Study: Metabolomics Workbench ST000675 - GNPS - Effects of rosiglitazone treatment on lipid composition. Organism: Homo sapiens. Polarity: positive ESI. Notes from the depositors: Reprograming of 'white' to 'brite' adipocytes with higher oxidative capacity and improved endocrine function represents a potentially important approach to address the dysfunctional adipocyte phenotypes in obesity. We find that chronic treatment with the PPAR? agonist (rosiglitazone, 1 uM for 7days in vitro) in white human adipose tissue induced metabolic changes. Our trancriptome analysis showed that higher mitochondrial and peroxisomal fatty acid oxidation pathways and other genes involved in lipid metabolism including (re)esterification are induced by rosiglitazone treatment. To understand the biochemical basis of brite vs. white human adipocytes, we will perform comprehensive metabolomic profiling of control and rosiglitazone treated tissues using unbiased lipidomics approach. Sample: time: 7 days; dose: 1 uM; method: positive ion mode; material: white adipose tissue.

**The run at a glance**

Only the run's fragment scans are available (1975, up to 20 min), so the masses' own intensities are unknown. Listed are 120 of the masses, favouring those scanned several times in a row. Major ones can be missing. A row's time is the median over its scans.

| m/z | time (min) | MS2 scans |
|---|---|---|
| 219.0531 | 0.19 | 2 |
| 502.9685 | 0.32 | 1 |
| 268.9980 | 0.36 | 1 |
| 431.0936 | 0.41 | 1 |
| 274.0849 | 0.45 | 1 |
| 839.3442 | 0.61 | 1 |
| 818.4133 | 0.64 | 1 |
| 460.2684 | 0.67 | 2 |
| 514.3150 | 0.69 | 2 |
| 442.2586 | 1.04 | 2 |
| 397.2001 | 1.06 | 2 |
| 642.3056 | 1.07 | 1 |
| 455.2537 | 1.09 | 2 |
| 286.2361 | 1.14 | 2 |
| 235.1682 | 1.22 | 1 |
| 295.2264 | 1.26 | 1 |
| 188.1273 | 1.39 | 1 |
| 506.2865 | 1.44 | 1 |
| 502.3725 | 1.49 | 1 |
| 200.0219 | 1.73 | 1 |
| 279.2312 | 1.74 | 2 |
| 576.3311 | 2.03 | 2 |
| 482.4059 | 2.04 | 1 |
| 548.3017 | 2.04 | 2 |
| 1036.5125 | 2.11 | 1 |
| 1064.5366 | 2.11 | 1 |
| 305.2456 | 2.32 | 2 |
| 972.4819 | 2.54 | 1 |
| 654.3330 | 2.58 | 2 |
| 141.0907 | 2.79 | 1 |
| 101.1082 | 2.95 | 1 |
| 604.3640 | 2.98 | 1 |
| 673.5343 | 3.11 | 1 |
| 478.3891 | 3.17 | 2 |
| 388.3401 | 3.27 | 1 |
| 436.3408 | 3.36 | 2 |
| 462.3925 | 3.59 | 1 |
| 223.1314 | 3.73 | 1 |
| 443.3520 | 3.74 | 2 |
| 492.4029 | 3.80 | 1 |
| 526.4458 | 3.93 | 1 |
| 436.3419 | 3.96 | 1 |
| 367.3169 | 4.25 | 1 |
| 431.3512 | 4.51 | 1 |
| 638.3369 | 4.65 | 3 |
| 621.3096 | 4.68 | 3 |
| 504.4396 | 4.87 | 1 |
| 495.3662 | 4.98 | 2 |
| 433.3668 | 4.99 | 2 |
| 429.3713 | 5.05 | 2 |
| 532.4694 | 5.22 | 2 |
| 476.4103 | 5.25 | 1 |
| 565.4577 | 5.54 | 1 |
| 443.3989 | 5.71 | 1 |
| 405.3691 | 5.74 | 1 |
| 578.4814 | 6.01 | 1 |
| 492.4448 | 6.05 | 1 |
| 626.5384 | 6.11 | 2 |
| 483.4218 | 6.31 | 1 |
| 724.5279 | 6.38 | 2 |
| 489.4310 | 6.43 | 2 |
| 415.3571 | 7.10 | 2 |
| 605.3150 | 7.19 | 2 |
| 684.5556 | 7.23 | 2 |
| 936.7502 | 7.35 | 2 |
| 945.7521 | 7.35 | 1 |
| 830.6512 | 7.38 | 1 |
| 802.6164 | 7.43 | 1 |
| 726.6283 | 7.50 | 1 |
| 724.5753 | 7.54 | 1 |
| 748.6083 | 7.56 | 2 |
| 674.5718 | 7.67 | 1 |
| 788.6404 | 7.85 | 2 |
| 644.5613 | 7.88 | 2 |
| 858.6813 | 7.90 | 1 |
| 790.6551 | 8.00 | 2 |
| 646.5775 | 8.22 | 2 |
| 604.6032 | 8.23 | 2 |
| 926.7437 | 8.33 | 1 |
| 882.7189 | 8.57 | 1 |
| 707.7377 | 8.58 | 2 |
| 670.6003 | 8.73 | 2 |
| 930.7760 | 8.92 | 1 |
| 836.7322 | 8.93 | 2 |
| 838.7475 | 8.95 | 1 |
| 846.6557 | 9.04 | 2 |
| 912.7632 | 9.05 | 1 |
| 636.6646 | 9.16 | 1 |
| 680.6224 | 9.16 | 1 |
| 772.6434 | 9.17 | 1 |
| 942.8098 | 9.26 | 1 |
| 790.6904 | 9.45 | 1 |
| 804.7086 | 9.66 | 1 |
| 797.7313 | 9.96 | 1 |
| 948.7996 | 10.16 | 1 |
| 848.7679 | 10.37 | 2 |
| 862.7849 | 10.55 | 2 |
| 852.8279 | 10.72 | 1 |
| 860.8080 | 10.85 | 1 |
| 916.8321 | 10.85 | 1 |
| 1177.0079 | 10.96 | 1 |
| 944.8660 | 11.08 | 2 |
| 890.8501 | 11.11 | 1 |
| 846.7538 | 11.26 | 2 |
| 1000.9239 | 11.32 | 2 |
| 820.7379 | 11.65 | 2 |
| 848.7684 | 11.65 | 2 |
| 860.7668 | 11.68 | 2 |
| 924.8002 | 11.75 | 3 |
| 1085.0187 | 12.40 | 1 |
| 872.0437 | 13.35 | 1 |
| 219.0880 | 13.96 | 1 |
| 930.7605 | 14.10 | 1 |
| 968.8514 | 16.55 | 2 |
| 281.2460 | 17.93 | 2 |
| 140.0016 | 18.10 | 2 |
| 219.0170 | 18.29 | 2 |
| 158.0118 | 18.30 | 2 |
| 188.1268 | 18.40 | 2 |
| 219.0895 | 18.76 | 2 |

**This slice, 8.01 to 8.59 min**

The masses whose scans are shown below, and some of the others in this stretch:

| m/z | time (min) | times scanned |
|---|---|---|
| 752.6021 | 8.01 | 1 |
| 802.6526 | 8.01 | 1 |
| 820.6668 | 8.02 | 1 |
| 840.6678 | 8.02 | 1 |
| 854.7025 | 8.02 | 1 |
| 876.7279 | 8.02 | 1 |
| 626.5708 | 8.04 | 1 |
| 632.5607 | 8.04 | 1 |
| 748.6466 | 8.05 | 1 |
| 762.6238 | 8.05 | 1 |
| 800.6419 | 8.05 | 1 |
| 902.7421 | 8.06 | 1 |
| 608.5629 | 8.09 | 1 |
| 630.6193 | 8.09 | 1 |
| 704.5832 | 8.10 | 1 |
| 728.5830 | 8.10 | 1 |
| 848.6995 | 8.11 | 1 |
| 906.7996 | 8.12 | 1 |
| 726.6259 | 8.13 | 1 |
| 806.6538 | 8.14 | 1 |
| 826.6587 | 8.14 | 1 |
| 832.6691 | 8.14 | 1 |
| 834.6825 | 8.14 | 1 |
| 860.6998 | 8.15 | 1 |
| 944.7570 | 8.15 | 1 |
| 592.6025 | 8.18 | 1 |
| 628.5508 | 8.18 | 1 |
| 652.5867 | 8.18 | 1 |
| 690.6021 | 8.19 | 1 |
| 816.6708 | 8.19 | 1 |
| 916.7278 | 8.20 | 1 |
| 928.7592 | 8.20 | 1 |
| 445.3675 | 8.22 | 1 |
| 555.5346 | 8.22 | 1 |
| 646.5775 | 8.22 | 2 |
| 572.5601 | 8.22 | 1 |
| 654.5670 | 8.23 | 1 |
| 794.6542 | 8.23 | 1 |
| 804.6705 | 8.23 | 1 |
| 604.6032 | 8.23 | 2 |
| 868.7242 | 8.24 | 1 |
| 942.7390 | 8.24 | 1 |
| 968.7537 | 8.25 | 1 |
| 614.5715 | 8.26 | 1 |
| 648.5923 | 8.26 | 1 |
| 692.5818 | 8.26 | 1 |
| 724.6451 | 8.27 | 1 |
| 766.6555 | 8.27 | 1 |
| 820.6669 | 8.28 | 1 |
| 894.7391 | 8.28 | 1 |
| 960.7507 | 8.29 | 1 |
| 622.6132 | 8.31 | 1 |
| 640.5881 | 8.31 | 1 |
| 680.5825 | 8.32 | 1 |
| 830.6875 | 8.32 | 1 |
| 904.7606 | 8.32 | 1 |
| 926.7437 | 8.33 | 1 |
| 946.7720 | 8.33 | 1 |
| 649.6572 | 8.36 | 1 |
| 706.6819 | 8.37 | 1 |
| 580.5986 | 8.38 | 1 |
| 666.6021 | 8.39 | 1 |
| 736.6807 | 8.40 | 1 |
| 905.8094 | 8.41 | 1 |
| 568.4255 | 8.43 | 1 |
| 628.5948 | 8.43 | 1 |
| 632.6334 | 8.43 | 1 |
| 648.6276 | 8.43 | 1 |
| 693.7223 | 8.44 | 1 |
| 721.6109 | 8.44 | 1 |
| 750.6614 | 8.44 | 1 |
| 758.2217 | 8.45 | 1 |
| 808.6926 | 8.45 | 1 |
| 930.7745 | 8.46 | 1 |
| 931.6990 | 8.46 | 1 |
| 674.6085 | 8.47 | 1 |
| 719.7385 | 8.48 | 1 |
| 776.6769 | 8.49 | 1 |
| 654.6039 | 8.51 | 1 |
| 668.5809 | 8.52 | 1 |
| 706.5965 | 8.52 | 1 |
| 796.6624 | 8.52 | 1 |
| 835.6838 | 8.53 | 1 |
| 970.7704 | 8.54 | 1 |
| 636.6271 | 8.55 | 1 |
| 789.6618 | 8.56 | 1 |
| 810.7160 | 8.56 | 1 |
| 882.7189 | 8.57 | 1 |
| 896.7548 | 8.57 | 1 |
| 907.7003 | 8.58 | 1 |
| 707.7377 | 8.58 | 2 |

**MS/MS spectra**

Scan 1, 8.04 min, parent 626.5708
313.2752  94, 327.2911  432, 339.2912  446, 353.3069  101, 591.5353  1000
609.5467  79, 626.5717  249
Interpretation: Fragments are those of a diacylglycerol. Mass fits DG 17:0_18:1, C38H72O5, as [M+NH4]+. Chain lengths come from the fragments; sn-positions and double-bond positions are open.

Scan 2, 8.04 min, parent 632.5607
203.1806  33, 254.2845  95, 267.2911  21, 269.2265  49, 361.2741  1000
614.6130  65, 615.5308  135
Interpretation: C40H74NO4+; most likely C40H70O4 as [M+NH4]+. No structure assigned. Estimated probability 0.99. Likely class: Glycerolipids.

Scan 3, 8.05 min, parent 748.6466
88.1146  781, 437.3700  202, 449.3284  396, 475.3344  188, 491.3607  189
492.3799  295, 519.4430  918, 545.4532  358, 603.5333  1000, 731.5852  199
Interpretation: Level 4: C46H86NO6+.

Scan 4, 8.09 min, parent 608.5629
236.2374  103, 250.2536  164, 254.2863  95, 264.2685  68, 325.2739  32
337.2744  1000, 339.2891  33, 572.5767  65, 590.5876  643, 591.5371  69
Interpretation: Ion formula probably C38H74NO4+.

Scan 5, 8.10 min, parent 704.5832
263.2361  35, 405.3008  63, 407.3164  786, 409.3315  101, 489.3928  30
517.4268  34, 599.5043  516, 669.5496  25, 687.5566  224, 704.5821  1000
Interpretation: triacylglycerol; TG 40:4; C43H74O6; [M+NH4]+.

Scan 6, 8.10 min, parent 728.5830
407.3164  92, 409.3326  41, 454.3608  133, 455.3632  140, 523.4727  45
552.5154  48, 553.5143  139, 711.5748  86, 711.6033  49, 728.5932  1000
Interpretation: Ion formula probably C45H78NO6+. A better scan would help confirm this. Estimated probability 0.62.

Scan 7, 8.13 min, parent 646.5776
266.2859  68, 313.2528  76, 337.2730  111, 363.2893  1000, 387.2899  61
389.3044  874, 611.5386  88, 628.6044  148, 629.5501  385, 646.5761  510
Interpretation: Precursor loses NH3 to 629.5501. Ion formula probably C41H76NO4+.

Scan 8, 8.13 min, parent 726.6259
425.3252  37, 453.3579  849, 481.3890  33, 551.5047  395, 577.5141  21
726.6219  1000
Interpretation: Ion formula probably C43H84NO7+.

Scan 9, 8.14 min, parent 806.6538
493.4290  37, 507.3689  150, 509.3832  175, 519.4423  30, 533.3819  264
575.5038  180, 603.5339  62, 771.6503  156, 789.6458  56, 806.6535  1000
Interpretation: Ion formula probably C48H88NO8+. This spectrum alone may not be enough to confirm it. Estimated probability 0.73.

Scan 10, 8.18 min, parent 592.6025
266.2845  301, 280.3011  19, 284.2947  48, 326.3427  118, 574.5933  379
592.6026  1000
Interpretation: Ion formula C39H78NO2+; adduct and structure open. Estimated probability 1.00. Likely class: Sphingolipids.

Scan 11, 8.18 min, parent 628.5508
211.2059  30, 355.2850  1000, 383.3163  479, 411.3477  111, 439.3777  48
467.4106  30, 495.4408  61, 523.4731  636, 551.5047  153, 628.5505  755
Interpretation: [M+NH4]+ of TG 34:0, C37H70O6 (rule-based lipid annotation).

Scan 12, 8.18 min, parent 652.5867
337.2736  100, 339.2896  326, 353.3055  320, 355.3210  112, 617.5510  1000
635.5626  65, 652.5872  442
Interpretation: DG 37:2, C40H74O5, [M+NH4]+; diacylglycerol by its class-specific fragments.

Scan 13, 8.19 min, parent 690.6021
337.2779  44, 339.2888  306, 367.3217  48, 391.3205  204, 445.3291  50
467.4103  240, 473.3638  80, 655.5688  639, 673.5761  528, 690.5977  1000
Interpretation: diacylglycerol; DG 18:1_22:3; C43H76O5; [M+NH4]+. Chain lengths come from the fragments; sn-positions and double-bond positions are open.

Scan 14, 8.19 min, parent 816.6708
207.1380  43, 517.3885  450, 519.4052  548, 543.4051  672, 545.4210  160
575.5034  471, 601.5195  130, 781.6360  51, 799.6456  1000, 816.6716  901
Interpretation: Precursor loses NH3 to 799.6456. Ion formula probably C50H90NO7+.

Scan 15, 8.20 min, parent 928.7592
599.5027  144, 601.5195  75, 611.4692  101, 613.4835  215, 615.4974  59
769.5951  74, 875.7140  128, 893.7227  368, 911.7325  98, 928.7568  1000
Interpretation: Precursor loses NH3 to 911.7325, H2O + NH3 to 893.7227. Ion formula probably C57H102NO8+.

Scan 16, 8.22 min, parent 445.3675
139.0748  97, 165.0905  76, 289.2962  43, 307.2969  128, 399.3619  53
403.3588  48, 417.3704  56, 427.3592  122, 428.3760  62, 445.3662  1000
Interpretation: Precursor loses H2O to 427.3592, C2H2O to 403.3588, CH2O2 to 399.3619. Ion formula probably C29H49O3+. Estimated probability 0.84.
Possible structures for C29H48O3 [M+H]+ (probability):
- Schleicherastatin 5, CCC(CC(O)C(C)C1CCC2C3C(=O)C=C4CC(O)CCC4(C)C3CCC12C)C(C)C 0.08
- b-hydroxy-4b-methyl-5a-cholest-7-ene-4a-carboxylate, CC(C)CCCC(C)C1CCC2C3=CCC4C(C)(CCC(O)C4(C)C(=O)O)C3CCC21C 0.08
- none of these 0.84

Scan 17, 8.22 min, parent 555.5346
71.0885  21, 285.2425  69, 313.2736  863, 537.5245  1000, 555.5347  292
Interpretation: Precursor loses H2O to 537.5245. Ion formula C35H71O4+; adduct and structure open. Estimated probability 0.96. Likely class: Glycerolipids. A better scan would help confirm this.

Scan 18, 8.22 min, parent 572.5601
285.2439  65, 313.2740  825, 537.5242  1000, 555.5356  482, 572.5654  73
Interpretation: Precursor loses NH3 to 555.5356, H2O + NH3 to 537.5242. Ion formula probably C35H74NO4+.

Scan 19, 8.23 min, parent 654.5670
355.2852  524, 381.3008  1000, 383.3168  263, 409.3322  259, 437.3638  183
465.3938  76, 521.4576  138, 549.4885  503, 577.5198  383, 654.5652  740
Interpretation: Lipid: TG 36:1 (C39H72O6, [M+NH4]+).

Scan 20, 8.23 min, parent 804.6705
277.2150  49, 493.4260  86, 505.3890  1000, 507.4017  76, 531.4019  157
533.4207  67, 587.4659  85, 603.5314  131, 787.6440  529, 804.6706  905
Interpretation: Precursor loses NH3 to 787.6440. Ion formula probably C49H90NO7+.

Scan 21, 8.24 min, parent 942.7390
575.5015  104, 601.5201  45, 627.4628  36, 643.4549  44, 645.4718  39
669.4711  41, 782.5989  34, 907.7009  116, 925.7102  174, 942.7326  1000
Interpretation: Precursor loses NH3 to 925.7102, H2O + NH3 to 907.7009. Ion formula probably C55H101NNaO9+. Another ion of the same compound would help confirm this. Estimated probability 0.58.

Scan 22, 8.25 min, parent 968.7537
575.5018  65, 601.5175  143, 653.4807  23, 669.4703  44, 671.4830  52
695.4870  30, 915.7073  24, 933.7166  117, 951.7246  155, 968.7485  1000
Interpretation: Precursor loses NH3 to 951.7246, H2O + NH3 to 933.7166. Formula: undetermined. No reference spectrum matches.

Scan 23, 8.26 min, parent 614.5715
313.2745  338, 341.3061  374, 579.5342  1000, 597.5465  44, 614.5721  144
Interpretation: The fragments point to diacylglycerol: DG 16:0_18:0, C37H72O5, [M+NH4]+.

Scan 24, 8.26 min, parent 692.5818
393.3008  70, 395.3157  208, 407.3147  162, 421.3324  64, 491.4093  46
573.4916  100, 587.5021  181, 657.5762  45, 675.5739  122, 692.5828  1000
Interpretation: Ion formula C42H78NO6+; adduct and structure open. Estimated probability 0.91. Likely class: Glycerolipids.

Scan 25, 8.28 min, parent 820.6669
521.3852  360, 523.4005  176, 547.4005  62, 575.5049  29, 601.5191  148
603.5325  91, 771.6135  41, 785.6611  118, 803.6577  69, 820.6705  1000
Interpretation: Ion formula probably C49H90NO8+. Estimated probability 0.82.

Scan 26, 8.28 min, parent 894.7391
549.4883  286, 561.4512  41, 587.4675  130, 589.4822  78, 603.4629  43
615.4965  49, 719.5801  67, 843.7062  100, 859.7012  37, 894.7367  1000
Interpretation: Precursor loses H2O + NH3 to 859.7012. Ion formula probably C53H100NO9+. Another ion of the same compound would help confirm this. Estimated probability 0.59.

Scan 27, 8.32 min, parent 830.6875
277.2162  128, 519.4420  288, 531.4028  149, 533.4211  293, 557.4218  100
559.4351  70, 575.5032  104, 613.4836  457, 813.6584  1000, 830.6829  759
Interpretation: Precursor loses NH3 to 813.6584. C51H92NO7+; most likely C51H88O7 as [M+NH4]+. No structure assigned. Estimated probability 0.86. Likely class: Glycerolipids.

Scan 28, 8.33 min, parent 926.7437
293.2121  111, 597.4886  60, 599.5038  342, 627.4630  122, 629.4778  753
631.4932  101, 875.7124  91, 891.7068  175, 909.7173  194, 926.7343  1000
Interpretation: Precursor loses NH3 to 909.7173, H2O + NH3 to 891.7068. Formula: undetermined. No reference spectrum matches. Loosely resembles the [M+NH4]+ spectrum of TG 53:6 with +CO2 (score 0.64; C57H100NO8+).

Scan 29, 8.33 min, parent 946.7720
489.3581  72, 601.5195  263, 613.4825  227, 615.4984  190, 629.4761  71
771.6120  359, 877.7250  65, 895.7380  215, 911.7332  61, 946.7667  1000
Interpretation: Precursor loses H2O + NH3 to 911.7332. Ion formula probably C57H104NO9+.

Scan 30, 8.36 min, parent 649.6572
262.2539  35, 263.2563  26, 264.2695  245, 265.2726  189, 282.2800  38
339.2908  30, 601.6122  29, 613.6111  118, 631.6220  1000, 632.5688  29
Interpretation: Ion formula probably C42H85N2O2+. Another ion of the same compound would help confirm this. Estimated probability 0.70.

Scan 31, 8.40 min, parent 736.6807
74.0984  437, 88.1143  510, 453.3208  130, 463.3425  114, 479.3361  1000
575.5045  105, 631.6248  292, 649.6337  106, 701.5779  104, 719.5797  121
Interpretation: Ion formula probably C46H90NO5+.

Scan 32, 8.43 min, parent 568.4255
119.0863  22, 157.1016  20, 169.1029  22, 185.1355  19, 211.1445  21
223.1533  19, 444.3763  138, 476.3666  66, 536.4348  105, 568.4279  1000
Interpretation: Low-mass fragments fit 157.1016 C12H13+, 119.0863 C9H11+. Formula: undetermined. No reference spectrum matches.

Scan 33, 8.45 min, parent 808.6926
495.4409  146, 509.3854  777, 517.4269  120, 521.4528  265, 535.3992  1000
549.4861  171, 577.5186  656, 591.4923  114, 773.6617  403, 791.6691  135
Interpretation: Precursor loses NH3 to 791.6691, H2O + NH3 to 773.6617. Formula: undetermined. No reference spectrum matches.

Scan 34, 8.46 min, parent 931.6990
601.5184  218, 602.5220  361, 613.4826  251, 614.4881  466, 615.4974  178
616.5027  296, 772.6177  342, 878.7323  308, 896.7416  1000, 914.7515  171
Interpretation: Ion formula C57H96NaO8+; adduct and structure open. Estimated probability 0.91. Likely class: Glycerolipids. Another ion of the same compound would help confirm this.

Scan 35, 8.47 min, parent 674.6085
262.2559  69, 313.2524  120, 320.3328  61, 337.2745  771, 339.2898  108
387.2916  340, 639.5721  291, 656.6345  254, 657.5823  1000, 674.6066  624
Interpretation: Precursor loses NH3 to 657.5823, H2O + NH3 to 639.5721. Ion formula probably C43H80NO4+.

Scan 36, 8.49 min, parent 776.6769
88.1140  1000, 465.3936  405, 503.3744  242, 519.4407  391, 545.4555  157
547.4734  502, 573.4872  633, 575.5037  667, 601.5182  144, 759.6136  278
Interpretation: Ion formula C48H90NO6+; adduct and structure open. Estimated probability 0.95. Likely class: Glycerolipids.

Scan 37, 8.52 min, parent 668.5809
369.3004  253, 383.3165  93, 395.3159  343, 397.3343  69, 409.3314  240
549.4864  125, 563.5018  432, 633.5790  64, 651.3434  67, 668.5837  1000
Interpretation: Ion formula probably C40H78NO6+.

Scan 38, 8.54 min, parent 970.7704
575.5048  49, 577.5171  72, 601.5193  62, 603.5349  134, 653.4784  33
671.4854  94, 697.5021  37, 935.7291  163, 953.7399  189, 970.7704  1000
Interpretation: Ion formula probably C59H104NO9+.

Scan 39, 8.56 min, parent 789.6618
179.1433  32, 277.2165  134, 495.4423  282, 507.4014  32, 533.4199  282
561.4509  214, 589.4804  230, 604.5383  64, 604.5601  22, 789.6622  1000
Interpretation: Ion formula probably C47H90NaO7+.

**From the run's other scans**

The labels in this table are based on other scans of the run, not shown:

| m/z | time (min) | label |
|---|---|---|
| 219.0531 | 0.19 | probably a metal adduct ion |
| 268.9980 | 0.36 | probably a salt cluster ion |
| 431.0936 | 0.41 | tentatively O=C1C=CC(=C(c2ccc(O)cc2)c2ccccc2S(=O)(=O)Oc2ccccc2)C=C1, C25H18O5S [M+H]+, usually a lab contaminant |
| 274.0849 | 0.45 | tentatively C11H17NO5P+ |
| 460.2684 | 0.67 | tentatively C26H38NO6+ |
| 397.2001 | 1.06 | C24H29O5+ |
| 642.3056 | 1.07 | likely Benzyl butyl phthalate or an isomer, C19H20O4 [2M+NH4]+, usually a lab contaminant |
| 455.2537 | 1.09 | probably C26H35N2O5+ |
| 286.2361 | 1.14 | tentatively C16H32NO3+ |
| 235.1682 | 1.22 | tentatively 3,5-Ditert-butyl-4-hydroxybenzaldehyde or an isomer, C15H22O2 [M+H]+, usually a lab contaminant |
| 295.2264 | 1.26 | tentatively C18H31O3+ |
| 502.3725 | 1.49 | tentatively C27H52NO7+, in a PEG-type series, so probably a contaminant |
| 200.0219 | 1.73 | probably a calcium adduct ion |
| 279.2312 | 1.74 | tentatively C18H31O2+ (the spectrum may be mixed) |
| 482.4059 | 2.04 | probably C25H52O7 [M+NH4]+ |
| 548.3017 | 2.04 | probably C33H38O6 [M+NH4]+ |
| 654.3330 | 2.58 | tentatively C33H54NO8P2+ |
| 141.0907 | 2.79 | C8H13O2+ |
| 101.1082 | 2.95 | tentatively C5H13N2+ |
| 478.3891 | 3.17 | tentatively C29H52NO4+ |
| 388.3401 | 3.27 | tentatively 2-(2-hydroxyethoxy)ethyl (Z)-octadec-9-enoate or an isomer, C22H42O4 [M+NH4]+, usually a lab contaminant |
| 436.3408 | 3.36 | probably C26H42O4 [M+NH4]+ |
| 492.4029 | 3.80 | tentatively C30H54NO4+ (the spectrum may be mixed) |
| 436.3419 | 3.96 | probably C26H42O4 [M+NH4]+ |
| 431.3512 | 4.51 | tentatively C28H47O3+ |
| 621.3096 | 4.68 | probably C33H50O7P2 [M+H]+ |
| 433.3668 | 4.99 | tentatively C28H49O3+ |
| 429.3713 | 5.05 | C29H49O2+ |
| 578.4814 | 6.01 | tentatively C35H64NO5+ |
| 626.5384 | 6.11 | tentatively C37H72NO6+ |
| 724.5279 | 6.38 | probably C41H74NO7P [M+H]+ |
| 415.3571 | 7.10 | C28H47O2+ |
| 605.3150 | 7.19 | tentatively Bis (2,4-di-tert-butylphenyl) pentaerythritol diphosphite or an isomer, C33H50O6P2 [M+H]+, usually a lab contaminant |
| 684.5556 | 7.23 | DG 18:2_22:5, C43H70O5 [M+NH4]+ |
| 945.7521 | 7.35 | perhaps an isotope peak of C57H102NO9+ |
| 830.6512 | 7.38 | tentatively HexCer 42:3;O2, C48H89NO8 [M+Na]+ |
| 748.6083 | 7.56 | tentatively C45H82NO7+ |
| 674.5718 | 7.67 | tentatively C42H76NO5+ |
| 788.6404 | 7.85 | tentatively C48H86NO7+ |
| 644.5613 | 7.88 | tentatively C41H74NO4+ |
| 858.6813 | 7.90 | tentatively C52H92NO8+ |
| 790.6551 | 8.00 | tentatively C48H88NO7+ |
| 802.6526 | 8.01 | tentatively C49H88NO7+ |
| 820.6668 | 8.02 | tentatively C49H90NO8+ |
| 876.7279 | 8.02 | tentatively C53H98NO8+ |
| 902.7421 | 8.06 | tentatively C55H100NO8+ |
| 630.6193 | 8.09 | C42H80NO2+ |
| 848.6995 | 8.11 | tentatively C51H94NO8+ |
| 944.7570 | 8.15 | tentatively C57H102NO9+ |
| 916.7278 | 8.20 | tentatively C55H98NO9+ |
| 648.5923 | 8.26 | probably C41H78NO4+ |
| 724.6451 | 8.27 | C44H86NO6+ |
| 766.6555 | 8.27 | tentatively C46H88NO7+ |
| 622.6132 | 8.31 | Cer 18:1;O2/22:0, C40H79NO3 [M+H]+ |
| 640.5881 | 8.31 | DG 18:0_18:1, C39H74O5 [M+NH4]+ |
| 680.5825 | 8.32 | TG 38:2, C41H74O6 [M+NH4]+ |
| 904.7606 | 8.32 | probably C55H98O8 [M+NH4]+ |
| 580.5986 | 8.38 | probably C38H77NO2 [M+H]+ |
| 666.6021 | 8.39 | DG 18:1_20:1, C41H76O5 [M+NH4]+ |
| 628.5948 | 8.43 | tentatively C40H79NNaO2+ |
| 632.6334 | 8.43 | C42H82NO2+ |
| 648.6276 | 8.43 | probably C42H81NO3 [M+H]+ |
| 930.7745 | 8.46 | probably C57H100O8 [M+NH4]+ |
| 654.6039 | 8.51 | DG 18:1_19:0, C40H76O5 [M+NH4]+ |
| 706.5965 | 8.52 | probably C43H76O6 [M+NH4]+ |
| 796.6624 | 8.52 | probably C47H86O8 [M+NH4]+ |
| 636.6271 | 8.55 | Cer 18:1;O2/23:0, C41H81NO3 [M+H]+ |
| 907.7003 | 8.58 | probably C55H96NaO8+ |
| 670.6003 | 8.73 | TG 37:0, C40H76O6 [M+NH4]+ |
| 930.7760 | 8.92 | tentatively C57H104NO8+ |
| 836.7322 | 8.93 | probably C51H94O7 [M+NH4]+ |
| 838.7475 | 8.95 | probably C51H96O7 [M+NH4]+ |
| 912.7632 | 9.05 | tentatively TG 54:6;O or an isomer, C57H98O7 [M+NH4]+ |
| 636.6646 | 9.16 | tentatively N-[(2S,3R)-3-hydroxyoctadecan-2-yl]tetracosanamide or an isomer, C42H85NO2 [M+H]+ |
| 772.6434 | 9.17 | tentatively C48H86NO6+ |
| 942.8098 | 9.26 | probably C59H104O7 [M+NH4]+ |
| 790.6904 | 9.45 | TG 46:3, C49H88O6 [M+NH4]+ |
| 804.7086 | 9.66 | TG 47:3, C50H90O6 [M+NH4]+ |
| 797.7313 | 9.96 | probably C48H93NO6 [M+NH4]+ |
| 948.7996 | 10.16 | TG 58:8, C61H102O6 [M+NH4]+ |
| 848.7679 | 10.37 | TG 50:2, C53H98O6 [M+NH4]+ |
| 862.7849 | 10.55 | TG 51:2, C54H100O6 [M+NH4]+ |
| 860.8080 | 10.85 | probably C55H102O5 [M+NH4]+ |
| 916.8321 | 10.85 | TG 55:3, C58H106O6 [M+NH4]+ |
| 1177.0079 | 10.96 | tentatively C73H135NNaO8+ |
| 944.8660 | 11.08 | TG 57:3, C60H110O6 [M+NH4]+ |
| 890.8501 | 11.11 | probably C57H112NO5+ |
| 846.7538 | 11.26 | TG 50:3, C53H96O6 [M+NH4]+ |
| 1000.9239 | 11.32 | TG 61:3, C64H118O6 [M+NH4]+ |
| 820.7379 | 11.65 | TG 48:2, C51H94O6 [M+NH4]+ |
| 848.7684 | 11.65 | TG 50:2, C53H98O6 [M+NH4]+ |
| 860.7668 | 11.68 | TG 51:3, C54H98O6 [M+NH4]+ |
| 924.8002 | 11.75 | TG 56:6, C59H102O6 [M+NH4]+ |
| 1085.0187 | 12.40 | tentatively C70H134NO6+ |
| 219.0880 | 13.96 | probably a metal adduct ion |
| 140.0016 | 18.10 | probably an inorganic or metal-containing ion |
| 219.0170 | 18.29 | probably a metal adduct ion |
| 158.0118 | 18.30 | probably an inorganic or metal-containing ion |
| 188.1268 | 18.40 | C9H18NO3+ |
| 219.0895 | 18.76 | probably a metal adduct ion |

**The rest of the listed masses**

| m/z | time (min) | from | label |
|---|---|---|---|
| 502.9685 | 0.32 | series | likely a PEG-type polymer or detergent, one of a series 44.026 Da apart in neutral mass |
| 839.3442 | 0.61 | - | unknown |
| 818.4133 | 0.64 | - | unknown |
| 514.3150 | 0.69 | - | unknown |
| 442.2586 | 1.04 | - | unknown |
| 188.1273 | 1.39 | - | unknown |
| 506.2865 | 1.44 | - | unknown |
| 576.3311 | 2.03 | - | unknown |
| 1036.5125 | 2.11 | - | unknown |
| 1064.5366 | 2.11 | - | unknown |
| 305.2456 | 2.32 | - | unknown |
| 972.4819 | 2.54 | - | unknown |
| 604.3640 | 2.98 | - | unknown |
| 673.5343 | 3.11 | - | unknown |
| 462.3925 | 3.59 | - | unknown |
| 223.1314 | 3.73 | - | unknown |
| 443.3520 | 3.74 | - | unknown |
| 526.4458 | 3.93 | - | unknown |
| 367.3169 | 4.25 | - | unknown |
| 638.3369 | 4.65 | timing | probably [M+NH4]+ of the molecule that gives 621.3096 (C33H50O7P2) |
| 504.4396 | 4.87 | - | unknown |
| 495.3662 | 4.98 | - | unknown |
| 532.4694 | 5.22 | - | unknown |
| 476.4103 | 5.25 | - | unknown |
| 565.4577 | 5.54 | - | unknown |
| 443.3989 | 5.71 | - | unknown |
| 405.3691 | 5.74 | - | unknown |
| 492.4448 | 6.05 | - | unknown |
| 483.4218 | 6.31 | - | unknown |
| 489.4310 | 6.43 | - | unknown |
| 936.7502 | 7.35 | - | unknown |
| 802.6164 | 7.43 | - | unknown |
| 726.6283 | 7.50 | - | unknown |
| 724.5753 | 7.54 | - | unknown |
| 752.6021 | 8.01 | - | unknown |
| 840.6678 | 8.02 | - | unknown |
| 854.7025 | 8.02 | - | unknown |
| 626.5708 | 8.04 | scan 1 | DG 17:0_18:1, C38H72O5 [M+NH4]+ |
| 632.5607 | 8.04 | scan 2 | probably C40H70O4 [M+NH4]+ |
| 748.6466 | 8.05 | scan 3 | C46H86NO6+ |
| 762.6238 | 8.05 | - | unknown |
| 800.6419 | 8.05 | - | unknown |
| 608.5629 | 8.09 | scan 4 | tentatively C38H74NO4+ |
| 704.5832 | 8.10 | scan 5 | TG 40:4, C43H74O6 [M+NH4]+ |
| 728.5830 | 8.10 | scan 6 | tentatively C45H78NO6+ |
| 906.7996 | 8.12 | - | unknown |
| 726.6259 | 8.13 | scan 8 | tentatively C43H84NO7+ |
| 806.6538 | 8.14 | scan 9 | tentatively C48H88NO8+ |
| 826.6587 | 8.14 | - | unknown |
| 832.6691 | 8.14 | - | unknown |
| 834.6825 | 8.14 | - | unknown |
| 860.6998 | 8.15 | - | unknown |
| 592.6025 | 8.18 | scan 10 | C39H78NO2+ |
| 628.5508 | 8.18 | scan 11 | TG 34:0, C37H70O6 [M+NH4]+ |
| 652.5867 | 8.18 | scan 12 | DG 37:2, C40H74O5 [M+NH4]+ |
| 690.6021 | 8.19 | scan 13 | DG 18:1_22:3, C43H76O5 [M+NH4]+ |
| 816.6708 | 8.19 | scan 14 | tentatively C50H90NO7+ |
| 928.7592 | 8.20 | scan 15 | tentatively C57H102NO8+ |
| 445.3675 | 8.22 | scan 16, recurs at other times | tentatively C29H49O3+ (perhaps background, or a peak's tail) |
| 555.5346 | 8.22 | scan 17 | probably C35H71O4+ |
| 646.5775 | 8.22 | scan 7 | tentatively C41H76NO4+ |
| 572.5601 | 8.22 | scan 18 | tentatively C35H74NO4+ |
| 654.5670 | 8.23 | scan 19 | TG 36:1, C39H72O6 [M+NH4]+ |
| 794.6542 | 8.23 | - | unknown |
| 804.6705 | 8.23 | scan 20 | tentatively C49H90NO7+ |
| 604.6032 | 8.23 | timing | probably [M+H-H2O]+ of the molecule that gives 622.6132 (Cer 18:1;O2/22:0) |
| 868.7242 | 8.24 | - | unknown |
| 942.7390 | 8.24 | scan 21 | tentatively C55H101NNaO9+ |
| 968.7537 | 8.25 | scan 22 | unknown |
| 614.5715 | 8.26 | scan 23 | DG 16:0_18:0, C37H72O5 [M+NH4]+ |
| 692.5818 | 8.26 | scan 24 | C42H78NO6+ |
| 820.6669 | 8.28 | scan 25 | tentatively C49H90NO8+ |
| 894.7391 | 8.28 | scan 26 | tentatively C53H100NO9+ |
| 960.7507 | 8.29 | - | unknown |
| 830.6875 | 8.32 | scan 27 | probably C51H88O7 [M+NH4]+ |
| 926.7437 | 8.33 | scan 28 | unknown |
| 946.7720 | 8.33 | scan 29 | tentatively C57H104NO9+ |
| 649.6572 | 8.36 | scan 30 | tentatively C42H85N2O2+ |
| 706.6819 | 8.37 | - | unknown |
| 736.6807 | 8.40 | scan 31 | tentatively C46H90NO5+ |
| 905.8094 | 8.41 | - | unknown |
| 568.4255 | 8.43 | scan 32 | unknown |
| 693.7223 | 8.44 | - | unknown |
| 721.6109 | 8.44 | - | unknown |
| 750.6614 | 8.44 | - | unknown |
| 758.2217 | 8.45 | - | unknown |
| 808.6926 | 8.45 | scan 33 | unknown |
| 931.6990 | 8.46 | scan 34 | probably C57H96NaO8+ |
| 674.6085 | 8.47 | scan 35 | tentatively C43H80NO4+ |
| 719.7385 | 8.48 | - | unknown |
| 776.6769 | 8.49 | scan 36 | C48H90NO6+ |
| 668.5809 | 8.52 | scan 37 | tentatively C40H78NO6+ |
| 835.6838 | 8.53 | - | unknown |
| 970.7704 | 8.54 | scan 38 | tentatively C59H104NO9+ |
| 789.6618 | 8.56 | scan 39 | tentatively C47H90NaO7+ |
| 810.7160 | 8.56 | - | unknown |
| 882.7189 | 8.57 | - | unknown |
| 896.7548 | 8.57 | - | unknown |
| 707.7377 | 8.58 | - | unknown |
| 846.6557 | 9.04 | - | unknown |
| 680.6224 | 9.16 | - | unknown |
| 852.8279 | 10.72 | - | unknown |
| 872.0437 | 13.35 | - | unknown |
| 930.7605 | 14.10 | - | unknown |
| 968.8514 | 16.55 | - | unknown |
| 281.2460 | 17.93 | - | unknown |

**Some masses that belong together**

- At 4.68 min, 2 masses probably come from one molecule, C33H50O7P2: 621.3096 [M+H]+ and 638.3369 [M+NH4]+.
- At 8.31 min, 2 masses probably come from one molecule, Cer 18:1;O2/22:0 (C40H79NO3): 622.6132 [M+H]+ and 604.6032 [M+H-H2O]+.